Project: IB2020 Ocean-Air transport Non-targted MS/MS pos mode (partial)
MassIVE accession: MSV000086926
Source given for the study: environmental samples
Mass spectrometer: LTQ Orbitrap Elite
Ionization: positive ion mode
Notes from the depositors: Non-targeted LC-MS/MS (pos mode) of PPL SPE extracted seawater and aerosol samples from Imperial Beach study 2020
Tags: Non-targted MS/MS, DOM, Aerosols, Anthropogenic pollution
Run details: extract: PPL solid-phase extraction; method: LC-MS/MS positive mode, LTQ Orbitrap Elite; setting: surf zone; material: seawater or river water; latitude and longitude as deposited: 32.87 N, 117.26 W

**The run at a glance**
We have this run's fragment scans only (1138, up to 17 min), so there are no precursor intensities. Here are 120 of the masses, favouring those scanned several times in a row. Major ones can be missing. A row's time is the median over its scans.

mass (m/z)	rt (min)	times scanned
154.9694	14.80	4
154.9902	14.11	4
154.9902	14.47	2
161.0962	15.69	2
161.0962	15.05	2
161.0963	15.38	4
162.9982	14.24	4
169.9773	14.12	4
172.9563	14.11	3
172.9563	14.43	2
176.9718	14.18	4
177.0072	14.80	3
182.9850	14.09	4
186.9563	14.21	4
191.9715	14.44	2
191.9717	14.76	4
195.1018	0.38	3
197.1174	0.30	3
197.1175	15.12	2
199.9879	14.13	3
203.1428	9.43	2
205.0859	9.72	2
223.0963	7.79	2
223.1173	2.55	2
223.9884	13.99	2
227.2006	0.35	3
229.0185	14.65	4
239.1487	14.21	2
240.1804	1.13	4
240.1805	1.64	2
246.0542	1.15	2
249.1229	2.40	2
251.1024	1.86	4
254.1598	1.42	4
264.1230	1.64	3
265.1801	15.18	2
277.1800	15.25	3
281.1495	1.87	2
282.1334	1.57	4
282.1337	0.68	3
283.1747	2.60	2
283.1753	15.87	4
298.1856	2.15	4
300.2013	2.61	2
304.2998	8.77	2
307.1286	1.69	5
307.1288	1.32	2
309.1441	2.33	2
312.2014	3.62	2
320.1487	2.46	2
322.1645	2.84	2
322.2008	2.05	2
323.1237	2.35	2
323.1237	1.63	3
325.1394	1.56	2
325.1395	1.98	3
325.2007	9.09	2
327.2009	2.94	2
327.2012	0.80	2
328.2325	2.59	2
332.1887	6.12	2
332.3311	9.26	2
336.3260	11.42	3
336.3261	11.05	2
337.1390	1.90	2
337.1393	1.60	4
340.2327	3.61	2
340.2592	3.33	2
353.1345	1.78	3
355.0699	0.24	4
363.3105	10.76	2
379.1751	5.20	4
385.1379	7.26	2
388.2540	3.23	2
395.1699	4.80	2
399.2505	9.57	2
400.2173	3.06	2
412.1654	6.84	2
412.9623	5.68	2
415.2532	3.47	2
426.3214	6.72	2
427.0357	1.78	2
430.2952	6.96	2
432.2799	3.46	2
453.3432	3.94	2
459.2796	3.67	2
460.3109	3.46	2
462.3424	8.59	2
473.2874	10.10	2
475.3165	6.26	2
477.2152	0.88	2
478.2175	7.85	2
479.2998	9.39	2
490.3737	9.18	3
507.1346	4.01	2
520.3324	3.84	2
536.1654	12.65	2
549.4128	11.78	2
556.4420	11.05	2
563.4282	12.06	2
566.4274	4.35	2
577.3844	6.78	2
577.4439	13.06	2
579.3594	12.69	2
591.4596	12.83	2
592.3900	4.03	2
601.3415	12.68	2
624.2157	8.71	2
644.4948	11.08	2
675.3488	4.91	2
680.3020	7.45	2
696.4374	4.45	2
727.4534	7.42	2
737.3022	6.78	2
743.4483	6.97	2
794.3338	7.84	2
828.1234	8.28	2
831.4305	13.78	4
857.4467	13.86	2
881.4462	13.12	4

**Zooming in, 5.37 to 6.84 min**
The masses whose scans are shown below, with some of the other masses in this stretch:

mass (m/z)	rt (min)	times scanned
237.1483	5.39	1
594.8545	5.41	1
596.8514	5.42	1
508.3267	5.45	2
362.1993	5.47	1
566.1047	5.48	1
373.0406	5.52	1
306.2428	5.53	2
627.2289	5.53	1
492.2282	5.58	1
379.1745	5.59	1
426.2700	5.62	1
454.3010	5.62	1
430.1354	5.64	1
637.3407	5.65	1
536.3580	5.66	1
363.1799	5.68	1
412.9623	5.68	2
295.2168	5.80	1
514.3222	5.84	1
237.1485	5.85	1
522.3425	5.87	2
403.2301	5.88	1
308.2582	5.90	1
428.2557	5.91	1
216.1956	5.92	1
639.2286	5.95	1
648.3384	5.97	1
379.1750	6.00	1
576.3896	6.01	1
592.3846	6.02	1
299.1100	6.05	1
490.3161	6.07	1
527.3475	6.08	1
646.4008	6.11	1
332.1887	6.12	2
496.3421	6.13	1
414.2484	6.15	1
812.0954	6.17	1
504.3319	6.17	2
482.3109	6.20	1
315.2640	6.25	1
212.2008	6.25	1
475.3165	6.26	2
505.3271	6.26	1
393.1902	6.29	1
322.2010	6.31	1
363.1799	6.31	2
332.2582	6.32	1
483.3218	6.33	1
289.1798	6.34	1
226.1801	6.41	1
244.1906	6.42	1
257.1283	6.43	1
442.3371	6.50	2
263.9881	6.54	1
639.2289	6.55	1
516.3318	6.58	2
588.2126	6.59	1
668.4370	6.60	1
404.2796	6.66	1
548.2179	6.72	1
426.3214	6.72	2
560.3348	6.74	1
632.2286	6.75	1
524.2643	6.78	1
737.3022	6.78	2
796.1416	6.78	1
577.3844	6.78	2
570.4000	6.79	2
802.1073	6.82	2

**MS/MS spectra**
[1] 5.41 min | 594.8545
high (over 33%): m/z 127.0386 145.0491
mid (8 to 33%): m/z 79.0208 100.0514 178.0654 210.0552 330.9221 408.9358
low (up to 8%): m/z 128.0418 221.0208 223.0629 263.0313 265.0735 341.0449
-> Small ions: 145.0491 C6H9O4+, 127.0386 C6H7O3+. No confident formula. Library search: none.

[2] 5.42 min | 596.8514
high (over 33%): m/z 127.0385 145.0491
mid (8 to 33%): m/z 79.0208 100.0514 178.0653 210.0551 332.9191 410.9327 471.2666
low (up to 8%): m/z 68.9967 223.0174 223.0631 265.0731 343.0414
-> Small ions: 145.0491 C6H9O4+, 127.0385 C6H7O3+. No confident formula. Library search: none.

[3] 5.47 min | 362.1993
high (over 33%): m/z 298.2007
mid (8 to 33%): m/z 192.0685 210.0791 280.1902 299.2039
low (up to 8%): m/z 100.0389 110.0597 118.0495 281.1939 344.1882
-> Tentative composition C17H32NO5S+. This scan alone may not settle the call. Confidence 0.79.
Peak formulas, by exact mass: m/z 110.0597 C6H8NO+; m/z 118.0495 C4H8NO3+; m/z 192.0685 C7H14NO3S+; m/z 210.0791 C7H16NO4S+; m/z 280.1902 C16H26NO3+; m/z 298.2007 C16H28NO4+ (loss of CH4OS); m/z 344.1882 C17H30NO4S+ (loss of H2O)

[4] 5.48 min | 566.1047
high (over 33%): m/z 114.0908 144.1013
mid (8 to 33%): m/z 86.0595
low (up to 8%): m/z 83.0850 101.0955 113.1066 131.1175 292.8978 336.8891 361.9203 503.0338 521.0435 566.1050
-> Small ions: 144.1013 C7H14NO2+, 114.0908 C6H12NO+, 86.0595 C4H8NO+, 83.0850 C6H11+. No confident formula. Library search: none.

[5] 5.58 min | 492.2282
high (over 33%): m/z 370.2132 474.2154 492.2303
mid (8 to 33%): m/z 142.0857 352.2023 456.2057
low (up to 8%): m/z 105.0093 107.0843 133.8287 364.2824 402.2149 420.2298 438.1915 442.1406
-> Precursor loses H2O to 474.2154, 2 H2O to 456.2057. Small ions: 142.0857 C7H12NO2+. No confident formula. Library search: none.

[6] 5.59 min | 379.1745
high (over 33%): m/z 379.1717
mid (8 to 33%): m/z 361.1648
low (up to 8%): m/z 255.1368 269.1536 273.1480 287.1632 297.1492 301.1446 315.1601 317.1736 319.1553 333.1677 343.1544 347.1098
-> C20H27O7+; most likely C20H26O7 as [M+H]+. No structure assigned.

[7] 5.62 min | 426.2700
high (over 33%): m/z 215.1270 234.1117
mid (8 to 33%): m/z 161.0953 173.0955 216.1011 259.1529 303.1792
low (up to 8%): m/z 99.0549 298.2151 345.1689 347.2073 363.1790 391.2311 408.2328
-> Tentative composition C19H40NO9+. Confidence 0.83.
Peak formulas, by exact mass: m/z 161.0953 C11H13O+; m/z 173.0955 C12H13O+; m/z 215.1270 C11H19O4+; m/z 216.1011 C13H14NO2+; m/z 234.1117 C13H16NO3+; m/z 391.2311 C19H35O8+ (loss of H2O + NH3)

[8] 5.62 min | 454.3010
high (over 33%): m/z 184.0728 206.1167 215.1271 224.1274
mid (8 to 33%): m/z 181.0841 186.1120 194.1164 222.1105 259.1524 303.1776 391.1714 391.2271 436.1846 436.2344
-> Formula candidates: C21H44NO9+ 0.66. Under C21H44NO9+: fragment formulas: 224.1274 C12H18NO3+, 215.1271 C11H19O4+, 206.1167 C12H16NO2+, 194.1164 C11H16NO2+, 186.1120 C9H16NO3+. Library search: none.

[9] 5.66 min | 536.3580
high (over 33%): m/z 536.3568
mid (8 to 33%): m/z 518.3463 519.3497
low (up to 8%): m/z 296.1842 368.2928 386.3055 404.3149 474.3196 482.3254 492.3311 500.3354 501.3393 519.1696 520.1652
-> Tentative composition C30H50NO7+. Confidence 0.83.
Peak formulas, by exact mass: m/z 474.3196 C28H44NO5+ (loss of C2H6O2); m/z 500.3354 C30H46NO5+ (loss of 2 H2O); m/z 518.3463 C30H48NO6+ (loss of H2O); m/z 536.3568 C30H50NO7+ (precursor)

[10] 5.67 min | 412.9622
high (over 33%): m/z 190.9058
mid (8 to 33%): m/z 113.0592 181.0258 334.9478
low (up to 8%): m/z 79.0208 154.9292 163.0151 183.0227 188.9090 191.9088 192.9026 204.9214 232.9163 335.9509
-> Likely inorganic or metal-containing ion. Confidence 0.80.

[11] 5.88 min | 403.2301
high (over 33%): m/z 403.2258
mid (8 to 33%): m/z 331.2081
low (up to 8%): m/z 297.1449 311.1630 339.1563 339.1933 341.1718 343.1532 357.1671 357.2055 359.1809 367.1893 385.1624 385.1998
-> Formula candidates: C24H35O3S+ 0.08. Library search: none.

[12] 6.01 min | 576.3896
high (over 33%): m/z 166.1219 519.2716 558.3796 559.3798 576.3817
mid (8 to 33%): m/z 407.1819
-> Tentative composition C33H54NO7+. This scan alone may not settle the call.

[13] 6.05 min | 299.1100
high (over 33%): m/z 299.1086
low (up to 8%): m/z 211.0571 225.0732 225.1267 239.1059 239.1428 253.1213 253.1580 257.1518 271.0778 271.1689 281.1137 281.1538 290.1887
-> Tentatively Triethyl citrate, CCOC(=O)CC(O)(CC(=O)OCC)C(=O)OCC or a related isomer (C12H20O7, [M+Na]+). Confidence 0.60.
Peak formulas, by exact mass: m/z 211.0571 C8H12NaO5+ (loss of C4H8O2); m/z 225.0732 C9H14NaO5+ (loss of C3H6O2); m/z 271.0778 C10H16NaO7+ (loss of C2H4); m/z 299.1086 C12H20NaO7+ (precursor)
Candidates for C12H20O7 [M+Na]+, with the chance of each: Triethyl citrate, CCOC(=O)CC(O)(CC(=O)OCC)C(=O)OCC: 0.39; not listed: 0.61

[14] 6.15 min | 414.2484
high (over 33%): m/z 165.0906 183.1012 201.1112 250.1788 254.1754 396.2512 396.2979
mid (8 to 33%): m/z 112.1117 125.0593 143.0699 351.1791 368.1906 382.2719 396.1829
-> Tentative composition C21H36NO7+. Confidence 0.63.
Peak formulas, by exact mass: m/z 112.1117 C7H14N+; m/z 125.0593 C7H9O2+; m/z 143.0699 C7H11O3+; m/z 165.0906 C10H13O2+; m/z 183.1012 C10H15O3+; m/z 201.1112 C10H17O4+; m/z 250.1788 C15H24NO2+; m/z 351.1791 C19H27O6+

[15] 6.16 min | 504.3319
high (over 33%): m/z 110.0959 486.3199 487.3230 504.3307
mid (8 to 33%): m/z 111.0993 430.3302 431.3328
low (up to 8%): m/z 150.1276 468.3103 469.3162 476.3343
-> C29H46NO6+; most likely C29H45NO6 as [M+H]+. No structure assigned. Confidence 0.89.
Peak formulas, by exact mass: m/z 110.0959 C7H12N+; m/z 430.3302 C27H44NO3+ (loss of C2H2O3); m/z 486.3199 C29H44NO5+ (loss of H2O); m/z 504.3307 C29H46NO6+ (precursor)

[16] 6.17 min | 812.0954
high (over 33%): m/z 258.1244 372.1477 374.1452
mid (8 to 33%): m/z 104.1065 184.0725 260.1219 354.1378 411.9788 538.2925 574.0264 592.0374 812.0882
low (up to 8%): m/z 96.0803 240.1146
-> Small ions: 104.1065 C5H14NO+, 96.0803 C6H10N+. No confident formula. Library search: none.

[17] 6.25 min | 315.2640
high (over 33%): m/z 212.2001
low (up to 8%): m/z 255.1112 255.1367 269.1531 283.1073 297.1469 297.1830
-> [M+H]+ of C17H34N2O3, probably 2-[3-(decanoylamino)propyl-dimethylazaniumyl]acetate, CCCCCCCCCC(=O)NCCC[N+](C)(C)CC(=O)[O-]. Confidence 0.72.
Peak formulas, by exact mass: m/z 212.2001 C13H26NO+ (*CCCNC(=O)CCCCCCCCC)
Candidates for C17H34N2O3 [M+H]+, with the chance of each: 2-[3-(decanoylamino)propyl-dimethylazaniumyl]acetate, CCCCCCCCCC(=O)NCCC[N+](C)(C)CC(=O)[O-]: 0.72; not listed: 0.28

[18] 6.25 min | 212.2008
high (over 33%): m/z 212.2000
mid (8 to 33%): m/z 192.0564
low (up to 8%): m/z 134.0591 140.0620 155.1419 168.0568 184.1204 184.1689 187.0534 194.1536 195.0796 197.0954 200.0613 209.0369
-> Tentative composition C13H26NO+. May be an in-source fragment.

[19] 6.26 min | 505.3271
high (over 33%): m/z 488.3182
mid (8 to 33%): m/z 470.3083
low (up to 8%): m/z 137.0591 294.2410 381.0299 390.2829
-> The ion is C28H45N2O6+. This scan alone may not settle the call. Much of the strong signal is not assigned to this ion.

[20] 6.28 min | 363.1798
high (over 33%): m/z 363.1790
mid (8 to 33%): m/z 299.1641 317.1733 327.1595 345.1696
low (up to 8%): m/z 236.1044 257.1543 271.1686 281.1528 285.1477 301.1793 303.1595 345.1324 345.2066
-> C20H27O6+; most likely C20H26O6 as [M+H]+. No structure assigned.

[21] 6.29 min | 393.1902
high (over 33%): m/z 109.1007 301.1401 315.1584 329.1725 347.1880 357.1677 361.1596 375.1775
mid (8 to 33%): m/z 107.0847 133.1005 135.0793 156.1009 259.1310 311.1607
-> Precursor loses H2O to 375.1775, 2 H2O to 357.1677, CH2O2 + H2O to 329.1725. Small ions: 156.1009 C8H14NO2+, 133.1005 C10H13+, 109.1007 C8H13+, 107.0847 C8H11+. No confident formula. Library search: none.

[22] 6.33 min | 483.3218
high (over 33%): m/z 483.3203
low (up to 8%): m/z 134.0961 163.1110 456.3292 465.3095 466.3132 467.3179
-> Tentative composition C29H43N2O4+.

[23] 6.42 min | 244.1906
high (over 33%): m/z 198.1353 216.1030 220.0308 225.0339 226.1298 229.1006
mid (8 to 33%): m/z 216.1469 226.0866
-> Tentative composition C13H26NO3+. This scan alone may not settle the call.

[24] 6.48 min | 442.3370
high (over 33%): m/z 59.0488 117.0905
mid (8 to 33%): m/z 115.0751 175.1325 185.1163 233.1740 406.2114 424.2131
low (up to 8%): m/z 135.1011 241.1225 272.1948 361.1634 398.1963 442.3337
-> [M+NH4]+ of C21H44O8, probably PPG (7), CC(O)COC(C)COC(C)COC(C)COC(C)COC(C)COC(C)CO. Confidence 0.81.
Peak formulas, by exact mass: m/z 59.0488 C3H7O+; m/z 115.0751 C6H11O2+; m/z 117.0905 C6H13O2+; m/z 135.1011 C6H15O3+; m/z 175.1325 C9H19O3+; m/z 185.1163 C10H17O3+; m/z 233.1740 C12H25O4+; m/z 442.3337 C21H48NO8+ (precursor)
Candidates for C21H44O8 [M+NH4]+, with the chance of each: PPG (7), CC(O)COC(C)COC(C)COC(C)COC(C)COC(C)COC(C)CO: 0.81; CC(O)COCC(C)OCC(C)OCC(C)OCC(C)OCC(C)OCC(C)O: 0.03; not listed: 0.16

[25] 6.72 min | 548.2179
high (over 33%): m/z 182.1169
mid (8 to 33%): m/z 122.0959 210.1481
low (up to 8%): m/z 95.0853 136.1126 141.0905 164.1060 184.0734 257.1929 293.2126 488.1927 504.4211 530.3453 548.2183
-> Small ions: 164.1060 C10H14NO+, 122.0959 C8H12N+. No confident formula. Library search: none.

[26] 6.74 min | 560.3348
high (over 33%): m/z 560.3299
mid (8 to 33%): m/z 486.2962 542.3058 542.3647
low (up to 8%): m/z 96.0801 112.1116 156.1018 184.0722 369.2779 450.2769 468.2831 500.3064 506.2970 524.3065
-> Small ions: 156.1018 C8H14NO2+, 112.1116 C7H14N+, 96.0801 C6H10N+. No confident formula. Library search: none.

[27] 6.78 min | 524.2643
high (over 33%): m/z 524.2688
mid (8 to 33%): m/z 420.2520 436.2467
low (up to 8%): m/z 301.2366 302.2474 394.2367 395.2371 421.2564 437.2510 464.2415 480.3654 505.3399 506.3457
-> Tentative composition C30H38NO7+. Confidence 0.69.
Peak formulas, by exact mass: m/z 302.2474 C20H32NO+; m/z 394.2367 C25H32NO3+; m/z 420.2520 C27H34NO3+; m/z 436.2467 C27H34NO4+ (loss of C3H4O3); m/z 464.2415 C28H34NO5+ (loss of C2H4O2)

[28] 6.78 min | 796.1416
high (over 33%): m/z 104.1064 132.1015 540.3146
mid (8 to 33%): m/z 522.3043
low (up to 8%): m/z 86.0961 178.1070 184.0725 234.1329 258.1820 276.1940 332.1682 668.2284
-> Small ions: 132.1015 C6H14NO2+, 104.1064 C5H14NO+. No confident formula. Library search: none.

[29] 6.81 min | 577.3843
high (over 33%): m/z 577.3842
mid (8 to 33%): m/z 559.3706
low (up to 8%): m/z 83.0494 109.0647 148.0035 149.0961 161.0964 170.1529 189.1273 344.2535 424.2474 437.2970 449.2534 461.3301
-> Tentative composition C32H53N2O7+. This scan alone may not settle the call. Confidence 0.81.
Peak formulas, by exact mass: m/z 83.0494 C5H7O+; m/z 109.0647 C7H9O+; m/z 149.0961 C10H13O+; m/z 161.0964 C11H13O+; m/z 170.1529 C10H20NO+; m/z 189.1273 C13H17O+; m/z 559.3706 C32H51N2O6+ (loss of H2O); m/z 577.3842 C32H53N2O7+ (precursor)

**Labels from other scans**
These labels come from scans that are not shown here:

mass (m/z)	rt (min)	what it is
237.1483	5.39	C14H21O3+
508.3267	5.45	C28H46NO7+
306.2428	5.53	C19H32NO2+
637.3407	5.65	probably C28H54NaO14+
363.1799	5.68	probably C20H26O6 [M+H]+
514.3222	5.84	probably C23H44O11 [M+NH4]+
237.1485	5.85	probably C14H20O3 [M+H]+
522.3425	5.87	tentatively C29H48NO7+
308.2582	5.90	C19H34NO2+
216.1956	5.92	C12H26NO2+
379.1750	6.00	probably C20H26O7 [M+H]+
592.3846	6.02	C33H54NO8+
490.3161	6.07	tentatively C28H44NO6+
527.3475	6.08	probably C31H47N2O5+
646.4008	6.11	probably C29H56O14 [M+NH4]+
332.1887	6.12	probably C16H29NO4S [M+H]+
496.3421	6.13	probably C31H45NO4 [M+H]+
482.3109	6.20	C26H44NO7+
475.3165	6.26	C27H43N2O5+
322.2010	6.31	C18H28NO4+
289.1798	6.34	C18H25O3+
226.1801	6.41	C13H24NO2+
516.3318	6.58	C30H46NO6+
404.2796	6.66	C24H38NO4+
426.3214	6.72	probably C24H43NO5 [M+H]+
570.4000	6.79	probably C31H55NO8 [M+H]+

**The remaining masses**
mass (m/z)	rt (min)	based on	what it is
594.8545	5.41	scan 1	unknown
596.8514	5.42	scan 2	unknown
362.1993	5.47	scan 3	tentatively C17H32NO5S+
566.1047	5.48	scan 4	unknown
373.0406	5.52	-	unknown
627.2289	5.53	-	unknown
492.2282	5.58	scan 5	unknown
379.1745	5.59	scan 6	probably C20H26O7 [M+H]+
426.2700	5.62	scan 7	tentatively C19H40NO9+
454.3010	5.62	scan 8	unknown
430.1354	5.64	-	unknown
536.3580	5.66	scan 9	tentatively C30H50NO7+
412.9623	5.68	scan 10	probably an inorganic or metal-containing ion
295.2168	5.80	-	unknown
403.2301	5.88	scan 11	unknown
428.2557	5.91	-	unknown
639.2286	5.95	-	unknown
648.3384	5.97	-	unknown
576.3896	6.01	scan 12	tentatively C33H54NO7+
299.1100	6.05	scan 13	tentatively Triethyl citrate or an isomer, C12H20O7 [M+Na]+, usually a lab contaminant
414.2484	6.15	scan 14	tentatively C21H36NO7+
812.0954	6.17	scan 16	unknown
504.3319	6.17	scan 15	probably C29H45NO6 [M+H]+
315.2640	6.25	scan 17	likely 2-[3-(decanoylamino)propyl-dimethylazaniumyl]acetate, C17H34N2O3 [M+H]+, usually a lab contaminant
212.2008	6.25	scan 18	tentatively C13H26NO+
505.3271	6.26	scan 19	probably C28H45N2O6+ (the spectrum may be mixed)
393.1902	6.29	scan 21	unknown
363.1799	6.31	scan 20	probably C20H26O6 [M+H]+
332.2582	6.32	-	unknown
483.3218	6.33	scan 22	tentatively C29H43N2O4+
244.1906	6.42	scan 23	tentatively C13H26NO3+
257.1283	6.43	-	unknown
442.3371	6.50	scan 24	likely PPG (7), C21H44O8 [M+NH4]+, usually a lab contaminant
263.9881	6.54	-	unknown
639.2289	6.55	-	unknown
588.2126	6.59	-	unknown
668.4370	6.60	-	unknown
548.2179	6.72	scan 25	unknown
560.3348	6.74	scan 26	unknown
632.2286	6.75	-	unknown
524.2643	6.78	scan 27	tentatively C30H38NO7+
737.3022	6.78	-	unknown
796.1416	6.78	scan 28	unknown
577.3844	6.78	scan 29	tentatively C32H53N2O7+
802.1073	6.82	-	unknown